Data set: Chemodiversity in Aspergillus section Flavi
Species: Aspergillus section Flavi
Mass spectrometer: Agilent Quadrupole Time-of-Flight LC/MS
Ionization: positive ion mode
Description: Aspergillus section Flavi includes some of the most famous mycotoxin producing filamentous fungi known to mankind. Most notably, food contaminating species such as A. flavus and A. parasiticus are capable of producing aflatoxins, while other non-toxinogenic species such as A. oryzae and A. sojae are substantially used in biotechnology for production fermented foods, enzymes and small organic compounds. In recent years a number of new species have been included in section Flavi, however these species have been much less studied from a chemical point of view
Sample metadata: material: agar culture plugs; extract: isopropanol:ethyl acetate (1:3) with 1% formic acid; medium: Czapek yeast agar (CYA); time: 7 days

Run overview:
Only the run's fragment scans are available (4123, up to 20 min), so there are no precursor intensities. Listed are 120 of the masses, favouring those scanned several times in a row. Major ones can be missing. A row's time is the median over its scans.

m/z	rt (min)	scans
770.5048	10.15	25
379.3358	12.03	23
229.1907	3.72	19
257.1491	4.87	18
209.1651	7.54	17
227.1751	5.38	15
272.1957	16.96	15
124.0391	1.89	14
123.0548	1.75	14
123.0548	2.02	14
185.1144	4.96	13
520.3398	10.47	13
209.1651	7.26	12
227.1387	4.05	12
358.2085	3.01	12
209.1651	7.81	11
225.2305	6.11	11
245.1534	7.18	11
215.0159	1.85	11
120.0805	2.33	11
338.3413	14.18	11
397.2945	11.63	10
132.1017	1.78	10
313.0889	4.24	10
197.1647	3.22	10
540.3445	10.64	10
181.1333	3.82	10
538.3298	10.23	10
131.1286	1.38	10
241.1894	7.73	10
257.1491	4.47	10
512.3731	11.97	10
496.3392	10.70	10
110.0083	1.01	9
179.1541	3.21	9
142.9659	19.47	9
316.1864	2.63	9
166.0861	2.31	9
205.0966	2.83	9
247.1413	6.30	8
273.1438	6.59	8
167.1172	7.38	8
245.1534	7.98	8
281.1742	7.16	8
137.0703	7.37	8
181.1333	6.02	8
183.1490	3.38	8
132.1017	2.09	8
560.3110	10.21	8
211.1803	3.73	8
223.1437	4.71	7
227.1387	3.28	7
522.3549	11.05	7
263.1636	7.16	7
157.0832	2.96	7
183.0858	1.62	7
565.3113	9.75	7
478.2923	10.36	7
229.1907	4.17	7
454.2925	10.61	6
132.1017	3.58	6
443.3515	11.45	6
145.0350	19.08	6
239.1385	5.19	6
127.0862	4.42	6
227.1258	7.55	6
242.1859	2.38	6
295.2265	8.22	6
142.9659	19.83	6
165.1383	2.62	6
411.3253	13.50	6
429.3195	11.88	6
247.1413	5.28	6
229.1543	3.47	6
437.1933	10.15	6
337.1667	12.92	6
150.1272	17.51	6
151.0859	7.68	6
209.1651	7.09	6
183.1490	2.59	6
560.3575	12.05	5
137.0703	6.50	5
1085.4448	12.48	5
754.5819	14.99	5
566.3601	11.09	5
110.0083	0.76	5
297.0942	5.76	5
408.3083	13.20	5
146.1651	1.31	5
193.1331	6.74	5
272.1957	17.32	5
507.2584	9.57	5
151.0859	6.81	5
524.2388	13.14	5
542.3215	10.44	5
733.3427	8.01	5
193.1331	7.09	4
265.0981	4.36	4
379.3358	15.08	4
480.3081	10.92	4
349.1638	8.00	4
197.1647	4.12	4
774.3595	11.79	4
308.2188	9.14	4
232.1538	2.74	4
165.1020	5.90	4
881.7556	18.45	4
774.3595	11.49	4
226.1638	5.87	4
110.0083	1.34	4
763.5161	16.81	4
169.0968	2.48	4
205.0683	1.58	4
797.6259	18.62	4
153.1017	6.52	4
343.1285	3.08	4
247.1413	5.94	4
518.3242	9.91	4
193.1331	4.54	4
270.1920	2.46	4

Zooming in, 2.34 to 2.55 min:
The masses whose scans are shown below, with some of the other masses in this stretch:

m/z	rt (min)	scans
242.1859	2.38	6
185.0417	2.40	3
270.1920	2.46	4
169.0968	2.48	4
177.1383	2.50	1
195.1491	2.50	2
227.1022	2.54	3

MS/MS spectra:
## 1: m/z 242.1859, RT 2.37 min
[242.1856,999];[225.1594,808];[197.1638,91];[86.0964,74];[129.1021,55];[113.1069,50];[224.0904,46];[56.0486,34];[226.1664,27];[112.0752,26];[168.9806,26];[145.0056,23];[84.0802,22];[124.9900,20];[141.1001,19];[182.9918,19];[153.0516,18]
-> Ion C12H24N3O2+, likely [M+H]+ of C12H23N3O2; structure open.
Candidates for C12H23N3O2 [M+H]+, with the chance of each:
- 3-(4-aminobutyl)-6-(2-methylpropyl)piperazine-2,5-dione, CC(C)CC1NC(=O)C(CCCCN)NC1=O, p=18%
- 3-(4-aminobutyl)-6-[(2S)-butan-2-yl]piperazine-2,5-dione, CCC(C)C1NC(=O)C(CCCCN)NC1=O (in silico), p=4%
- not listed, p=78%
Peak formulas, by exact mass:
- 56.0486 = C3H6N+
- 86.0964 = C5H12N+
- 113.1069 = C6H13N2+
- 129.1021 = C6H13N2O+
- 197.1638 = C11H21N2O+ (CH3NO lost)
- 225.1594 = C12H21N2O2+ (NH3 lost)
- 242.1856 = C12H24N3O2+ (precursor)

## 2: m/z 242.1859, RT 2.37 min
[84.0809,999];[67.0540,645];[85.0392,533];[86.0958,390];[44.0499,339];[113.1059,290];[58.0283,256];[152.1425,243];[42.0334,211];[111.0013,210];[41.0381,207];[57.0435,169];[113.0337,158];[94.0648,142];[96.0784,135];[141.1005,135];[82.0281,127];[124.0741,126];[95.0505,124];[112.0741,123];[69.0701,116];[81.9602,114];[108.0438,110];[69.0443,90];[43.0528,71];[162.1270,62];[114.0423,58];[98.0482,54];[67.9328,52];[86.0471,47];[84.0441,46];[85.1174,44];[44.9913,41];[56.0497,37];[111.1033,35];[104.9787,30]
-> Tentative composition C12H24N3O2+.
Peak formulas, by exact mass:
- 41.0381 = C3H5+
- 42.0334 = C2H4N+
- 44.0499 = C2H6N+
- 58.0283 = C2H4NO+
- 67.0540 = C5H7+
- 69.0443 = C3H5N2+
- 69.0701 = C5H9+
- 82.0281 = C4H4NO+
- 84.0441 = C4H6NO+
- 84.0809 = C5H10N+
- 85.0392 = C3H5N2O+
- 86.0958 = C5H12N+
- 94.0648 = C6H8N+
- 108.0438 = C6H6NO+
- 113.0337 = C4H5N2O2+
- 152.1425 = C10H18N+ (C2H6N2O2 lost)
- 162.1270 = C11H16N+

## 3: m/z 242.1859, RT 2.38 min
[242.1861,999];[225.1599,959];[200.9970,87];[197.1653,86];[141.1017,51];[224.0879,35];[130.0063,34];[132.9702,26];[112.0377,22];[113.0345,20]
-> Ion C12H24N3O2+, likely [M+H]+ of C12H23N3O2; structure open.
Candidates for C12H23N3O2 [M+H]+, with the chance of each:
- 3-(4-aminobutyl)-6-(2-methylpropyl)piperazine-2,5-dione, CC(C)CC1NC(=O)C(CCCCN)NC1=O, p=18%
- 3-(4-aminobutyl)-6-[(2S)-butan-2-yl]piperazine-2,5-dione, CCC(C)C1NC(=O)C(CCCCN)NC1=O (in silico), p=4%
- not listed, p=78%
Peak formulas, by exact mass:
- 141.1017 = C7H13N2O+
- 197.1653 = C11H21N2O+ (CH3NO lost)
- 225.1599 = C12H21N2O2+ (NH3 lost)
- 242.1861 = C12H24N3O2+ (precursor)

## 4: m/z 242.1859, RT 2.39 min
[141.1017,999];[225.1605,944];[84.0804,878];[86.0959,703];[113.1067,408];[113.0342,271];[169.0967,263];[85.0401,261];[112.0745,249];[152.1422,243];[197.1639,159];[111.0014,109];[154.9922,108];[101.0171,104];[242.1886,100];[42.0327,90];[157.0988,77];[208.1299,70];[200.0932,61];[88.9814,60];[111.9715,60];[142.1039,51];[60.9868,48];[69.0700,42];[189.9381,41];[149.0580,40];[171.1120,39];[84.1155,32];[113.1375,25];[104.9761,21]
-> Ion C12H24N3O2+, likely [M+H]+ of C12H23N3O2; structure open.
Candidates for C12H23N3O2 [M+H]+, with the chance of each:
- 3-(4-aminobutyl)-6-(2-methylpropyl)piperazine-2,5-dione, CC(C)CC1NC(=O)C(CCCCN)NC1=O, p=34%
- 3-(4-aminobutyl)-6-[(2S)-butan-2-yl]piperazine-2,5-dione, CCC(C)C1NC(=O)C(CCCCN)NC1=O (in silico), p=12%
- not listed, p=54%
Peak formulas, by exact mass:
- 42.0327 = C2H4N+
- 69.0700 = C5H9+
- 84.0804 = C5H10N+
- 85.0401 = C3H5N2O+
- 86.0959 = C5H12N+
- 112.0745 = C6H10NO+
- 113.0342 = C4H5N2O2+
- 113.1067 = C6H13N2+
- 141.1017 = C7H13N2O+
- 152.1422 = C10H18N+ (C2H6N2O2 lost)
- 169.0967 = C8H13N2O2+ (C4H11N lost)
- 197.1639 = C11H21N2O+ (CH3NO lost)
- 242.1886 = C12H24N3O2+ (precursor)

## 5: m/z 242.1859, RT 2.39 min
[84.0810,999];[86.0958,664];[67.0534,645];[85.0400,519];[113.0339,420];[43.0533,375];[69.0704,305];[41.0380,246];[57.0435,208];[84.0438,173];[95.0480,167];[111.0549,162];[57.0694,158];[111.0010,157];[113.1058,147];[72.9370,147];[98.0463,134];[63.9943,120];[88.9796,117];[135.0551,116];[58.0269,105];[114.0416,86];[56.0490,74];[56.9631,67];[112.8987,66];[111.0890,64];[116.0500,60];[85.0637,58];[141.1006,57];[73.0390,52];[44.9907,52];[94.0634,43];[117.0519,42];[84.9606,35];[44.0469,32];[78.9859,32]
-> Tentative composition C12H24N3O2+.
Peak formulas, by exact mass:
- 41.0380 = C3H5+
- 43.0533 = C3H7+
- 56.0490 = C3H6N+
- 57.0694 = C4H9+
- 63.9943 = C4O+•
- 67.0534 = C5H7+
- 69.0704 = C5H9+
- 73.0390 = C2H5N2O+
- 84.0438 = C4H6NO+
- 84.0810 = C5H10N+
- 85.0400 = C3H5N2O+
- 85.0637 = C5H9O+
- 86.0958 = C5H12N+
- 95.0480 = C6H7O+
- 111.0549 = C5H7N2O+
- 113.0339 = C4H5N2O2+
- 116.0500 = C8H6N+

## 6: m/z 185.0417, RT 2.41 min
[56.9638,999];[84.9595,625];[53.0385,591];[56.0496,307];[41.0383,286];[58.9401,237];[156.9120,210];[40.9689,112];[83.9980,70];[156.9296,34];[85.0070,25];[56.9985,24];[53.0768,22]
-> Fragments with one fitting formula: 53.0385 C4H5+, 41.0383 C3H5+.

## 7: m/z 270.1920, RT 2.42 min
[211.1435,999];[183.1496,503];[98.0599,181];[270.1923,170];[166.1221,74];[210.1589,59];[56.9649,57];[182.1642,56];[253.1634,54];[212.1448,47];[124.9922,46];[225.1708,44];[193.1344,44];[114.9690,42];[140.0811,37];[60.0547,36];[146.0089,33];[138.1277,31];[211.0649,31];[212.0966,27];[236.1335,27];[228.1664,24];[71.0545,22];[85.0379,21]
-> Ion C12H24N5O2+, likely [M+H]+ of C12H23N5O2; structure open.
Candidates for C12H23N5O2 [M+H]+, with the chance of each:
- cyclo(L-Leu-Arg), CC(C)CC1NC(=O)C(CCCNC(=N)N)NC1=O, p=44%
- CCC(C)C1NC(=O)C(CCCNC(=N)N)NC1=O (in silico), p=7%
- not listed, p=49%
Peak formulas, by exact mass:
- 98.0599 = C5H8NO+
- 166.1221 = C10H16NO+
- 182.1642 = C10H20N3+ (C2H4N2O2 lost)
- 183.1496 = C10H19N2O+ (C2H5N3O lost)
- 210.1589 = C11H20N3O+ (CH4N2O lost)
- 211.1435 = C11H19N2O2+ (CH5N3 lost)
- 225.1708 = C11H21N4O+ (CH3NO lost)
- 270.1923 = C12H24N5O2+ (precursor)

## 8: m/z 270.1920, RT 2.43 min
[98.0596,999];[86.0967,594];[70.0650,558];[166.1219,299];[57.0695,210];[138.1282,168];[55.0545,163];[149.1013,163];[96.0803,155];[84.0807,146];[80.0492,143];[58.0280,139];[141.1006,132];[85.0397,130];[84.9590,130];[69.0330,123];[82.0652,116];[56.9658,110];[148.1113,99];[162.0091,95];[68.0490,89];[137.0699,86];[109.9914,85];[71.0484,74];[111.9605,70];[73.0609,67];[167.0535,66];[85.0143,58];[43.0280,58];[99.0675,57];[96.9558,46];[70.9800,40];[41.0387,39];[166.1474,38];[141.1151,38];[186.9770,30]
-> [M+H]+ of C12H23N5O2; a weak lead is cyclo(L-Leu-Arg), CC(C)CC1NC(=O)C(CCCNC(=N)N)NC1=O or something close to it. This scan alone may not settle the call.
Candidates for C12H23N5O2 [M+H]+, with the chance of each:
- cyclo(L-Leu-Arg), CC(C)CC1NC(=O)C(CCCNC(=N)N)NC1=O, p=39%
- CCC(C)C1NC(=O)C(CCCNC(=N)N)NC1=O (in silico), p=6%
- not listed, p=55%
Peak formulas, by exact mass:
- 55.0545 = C4H7+
- 57.0695 = C4H9+
- 58.0280 = C2H4NO+
- 68.0490 = C4H6N+
- 69.0330 = C4H5O+
- 70.0650 = C4H8N+
- 71.0484 = C4H7O+
- 80.0492 = C5H6N+
- 82.0652 = C5H8N+
- 84.0807 = C5H10N+
- 85.0397 = C3H5N2O+
- 86.0967 = C5H12N+
- 96.0803 = C6H10N+
- 98.0596 = C5H8NO+
- 137.0699 = C7H9N2O+
- 138.1282 = C9H16N+
- 148.1113 = C10H14N+
- 166.1219 = C10H16NO+

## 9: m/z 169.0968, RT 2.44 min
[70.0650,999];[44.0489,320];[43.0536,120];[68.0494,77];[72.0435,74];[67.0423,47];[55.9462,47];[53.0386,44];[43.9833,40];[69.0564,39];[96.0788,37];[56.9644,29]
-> The ion is C8H13N2O2+.
Peak formulas, by exact mass:
- 43.0536 = C3H7+
- 44.0489 = C2H6N+
- 53.0386 = C4H5+
- 68.0494 = C4H6N+
- 70.0650 = C4H8N+ (C4H5NO2 lost)
- 72.0435 = C3H6NO+ (C5H7NO lost)

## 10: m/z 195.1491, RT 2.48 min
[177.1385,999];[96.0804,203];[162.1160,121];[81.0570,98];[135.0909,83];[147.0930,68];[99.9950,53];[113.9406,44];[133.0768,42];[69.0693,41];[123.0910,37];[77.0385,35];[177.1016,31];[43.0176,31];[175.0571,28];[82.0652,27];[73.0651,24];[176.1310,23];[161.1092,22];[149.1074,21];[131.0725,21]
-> The ion is C11H19N2O+.
Peak formulas, by exact mass:
- 69.0693 = C5H9+
- 96.0804 = C6H10N+ (C5H9NO lost)
- 135.0909 = C8H11N2+ (C3H8O lost)
- 177.1385 = C11H17N2+ (H2O lost)

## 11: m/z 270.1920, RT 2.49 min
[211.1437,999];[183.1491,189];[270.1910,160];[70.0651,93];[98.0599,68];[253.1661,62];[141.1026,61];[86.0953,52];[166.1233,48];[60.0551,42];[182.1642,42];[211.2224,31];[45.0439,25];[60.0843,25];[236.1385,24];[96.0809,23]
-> Ion C12H24N5O2+, likely [M+H]+ of C12H23N5O2; structure open.
Candidates for C12H23N5O2 [M+H]+, with the chance of each:
- cyclo(L-Leu-Arg), CC(C)CC1NC(=O)C(CCCNC(=N)N)NC1=O, p=44%
- CCC(C)C1NC(=O)C(CCCNC(=N)N)NC1=O (in silico), p=7%
- not listed, p=49%
Peak formulas, by exact mass:
- 70.0651 = C4H8N+
- 86.0953 = C5H12N+
- 98.0599 = C5H8NO+
- 141.1026 = C7H13N2O+
- 182.1642 = C10H20N3+ (C2H4N2O2 lost)
- 183.1491 = C10H19N2O+ (C2H5N3O lost)
- 211.1437 = C11H19N2O2+ (CH5N3 lost)
- 253.1661 = C12H21N4O2+ (NH3 lost)
- 270.1910 = C12H24N5O2+ (precursor)

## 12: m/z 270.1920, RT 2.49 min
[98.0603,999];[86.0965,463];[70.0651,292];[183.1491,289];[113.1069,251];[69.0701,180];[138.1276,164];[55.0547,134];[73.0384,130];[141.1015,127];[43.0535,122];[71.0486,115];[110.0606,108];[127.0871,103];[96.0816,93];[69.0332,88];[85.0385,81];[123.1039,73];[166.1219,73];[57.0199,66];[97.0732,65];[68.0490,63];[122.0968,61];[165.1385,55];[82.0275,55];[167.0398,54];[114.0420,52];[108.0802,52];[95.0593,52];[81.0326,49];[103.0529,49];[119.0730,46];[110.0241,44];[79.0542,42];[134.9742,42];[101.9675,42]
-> Tentative composition C12H24N5O2+. Class: Carboxylic acids and derivatives.
Candidates for C12H23N5O2 [M+H]+, with the chance of each:
- cyclo(L-Leu-Arg), CC(C)CC1NC(=O)C(CCCNC(=N)N)NC1=O, p=38%
- not listed, p=62%
Peak formulas, by exact mass:
- 43.0535 = C3H7+
- 55.0547 = C4H7+
- 68.0490 = C4H6N+
- 69.0332 = C4H5O+
- 69.0701 = C5H9+
- 70.0651 = C4H8N+
- 71.0486 = C4H7O+
- 79.0542 = C6H7+
- 81.0326 = C5H5O+
- 85.0385 = C3H5N2O+
- 86.0965 = C5H12N+
- 95.0593 = C5H7N2+
- 98.0603 = C5H8NO+
- 108.0802 = C7H10N+
- 110.0241 = C5H4NO2+
- 110.0606 = C6H8NO+
- 113.1069 = C6H13N2+
- 122.0968 = C8H12N+
- 127.0871 = C6H11N2O+
- 138.1276 = C9H16N+
- 141.1015 = C7H13N2O+
- 165.1385 = C10H17N2+
- 166.1219 = C10H16NO+
- 183.1491 = C10H19N2O+ (C2H5N3O lost)

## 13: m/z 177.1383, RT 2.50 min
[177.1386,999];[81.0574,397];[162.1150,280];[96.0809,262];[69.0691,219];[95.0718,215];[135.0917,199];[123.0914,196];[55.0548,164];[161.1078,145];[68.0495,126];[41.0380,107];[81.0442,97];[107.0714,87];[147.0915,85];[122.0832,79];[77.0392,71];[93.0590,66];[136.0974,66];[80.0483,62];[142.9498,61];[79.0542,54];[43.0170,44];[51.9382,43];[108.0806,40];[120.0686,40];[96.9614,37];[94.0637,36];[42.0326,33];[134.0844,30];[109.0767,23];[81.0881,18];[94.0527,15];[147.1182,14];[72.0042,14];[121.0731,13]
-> The ion is C11H17N2+.
Peak formulas, by exact mass:
- 41.0380 = C3H5+
- 55.0548 = C4H7+
- 68.0495 = C4H6N+
- 69.0691 = C5H9+
- 77.0392 = C6H5+
- 79.0542 = C6H7+ (C5H10N2 lost)
- 80.0483 = C5H6N+ (C6H11N lost)
- 81.0442 = C4H5N2+ (C7H12 lost)
- 96.0809 = C6H10N+ (C5H7N lost)
- 108.0806 = C7H10N+ (C4H7N lost)
- 120.0686 = C7H8N2+•
- 122.0832 = C7H10N2+•
- 123.0914 = C7H11N2+ (C4H6 lost)
- 135.0917 = C8H11N2+ (C3H6 lost)
- 147.0915 = C9H11N2+ (C2H6 lost)
- 161.1078 = C10H13N2+ (CH4 lost)
- 162.1150 = C10H14N2+•
- 177.1386 = C11H17N2+ (precursor)

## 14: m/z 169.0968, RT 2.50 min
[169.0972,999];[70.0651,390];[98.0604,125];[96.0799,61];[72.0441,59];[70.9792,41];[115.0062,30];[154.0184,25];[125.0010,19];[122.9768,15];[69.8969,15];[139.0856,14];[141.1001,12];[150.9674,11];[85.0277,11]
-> [M+H]+ of C8H12N2O2; best candidate, uncertain: Cyclo(-Ala-Pro), CC1N=C(O)C2CCCN2C1=O.
Candidates for C8H12N2O2 [M+H]+, with the chance of each:
- Cyclo(-Ala-Pro), CC1N=C(O)C2CCCN2C1=O, p=69%
- not listed, p=31%
Peak formulas, by exact mass:
- 70.0651 = C4H8N+ (C4H5NO2 lost)
- 72.0441 = C3H6NO+ (C5H7NO lost)
- 96.0799 = C6H10N+ (C2H3NO2 lost)
- 98.0604 = C5H8NO+ (C3H5NO lost)
- 169.0972 = C8H13N2O2+ (precursor)

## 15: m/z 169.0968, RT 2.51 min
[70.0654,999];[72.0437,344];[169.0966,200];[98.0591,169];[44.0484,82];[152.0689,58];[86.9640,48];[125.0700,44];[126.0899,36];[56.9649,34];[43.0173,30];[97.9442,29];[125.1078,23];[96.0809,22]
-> [M+H]+ of C8H12N2O2; best candidate, uncertain: Cyclo(-Ala-Pro), CC1N=C(O)C2CCCN2C1=O.
Candidates for C8H12N2O2 [M+H]+, with the chance of each:
- Cyclo(-Ala-Pro), CC1N=C(O)C2CCCN2C1=O, p=66%
- not listed, p=34%
Peak formulas, by exact mass:
- 44.0484 = C2H6N+
- 70.0654 = C4H8N+ (C4H5NO2 lost)
- 72.0437 = C3H6NO+ (C5H7NO lost)
- 98.0591 = C5H8NO+ (C3H5NO lost)
- 125.0700 = C6H9N2O+ (C2H4O lost)
- 169.0966 = C8H13N2O2+ (precursor)

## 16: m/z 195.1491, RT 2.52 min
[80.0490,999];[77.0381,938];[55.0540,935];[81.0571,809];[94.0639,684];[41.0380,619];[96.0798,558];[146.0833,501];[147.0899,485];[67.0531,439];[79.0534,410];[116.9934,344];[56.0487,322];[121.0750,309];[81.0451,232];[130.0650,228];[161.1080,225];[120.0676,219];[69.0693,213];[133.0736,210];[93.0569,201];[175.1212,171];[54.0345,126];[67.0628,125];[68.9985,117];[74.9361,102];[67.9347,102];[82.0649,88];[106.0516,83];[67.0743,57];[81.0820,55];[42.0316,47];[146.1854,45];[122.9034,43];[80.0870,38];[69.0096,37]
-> The ion is C11H19N2O+.
Peak formulas, by exact mass:
- 41.0380 = C3H5+
- 54.0345 = C3H4N+
- 55.0540 = C4H7+
- 56.0487 = C3H6N+
- 69.0693 = C5H9+
- 77.0381 = C6H5+
- 79.0534 = C6H7+
- 80.0490 = C5H6N+
- 81.0451 = C4H5N2+
- 82.0649 = C5H8N+
- 93.0569 = C6H7N+•
- 96.0798 = C6H10N+ (C5H9NO lost)
- 120.0676 = C7H8N2+•
- 121.0750 = C7H9N2+ (C4H10O lost)

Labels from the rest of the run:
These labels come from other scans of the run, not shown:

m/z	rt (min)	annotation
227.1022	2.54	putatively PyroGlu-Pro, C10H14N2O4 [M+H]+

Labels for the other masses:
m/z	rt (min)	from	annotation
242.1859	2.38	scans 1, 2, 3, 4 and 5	probably C12H23N3O2 [M+H]+
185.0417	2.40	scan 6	unknown
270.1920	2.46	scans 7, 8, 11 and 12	tentatively cyclo(L-Leu-Arg) or an isomer, C12H23N5O2 [M+H]+
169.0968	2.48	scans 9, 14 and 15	tentatively Cyclo(-Ala-Pro), C8H12N2O2 [M+H]+
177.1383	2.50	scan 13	C11H17N2+
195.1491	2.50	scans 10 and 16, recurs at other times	C11H19N2O+ (perhaps background, or a peak's tail)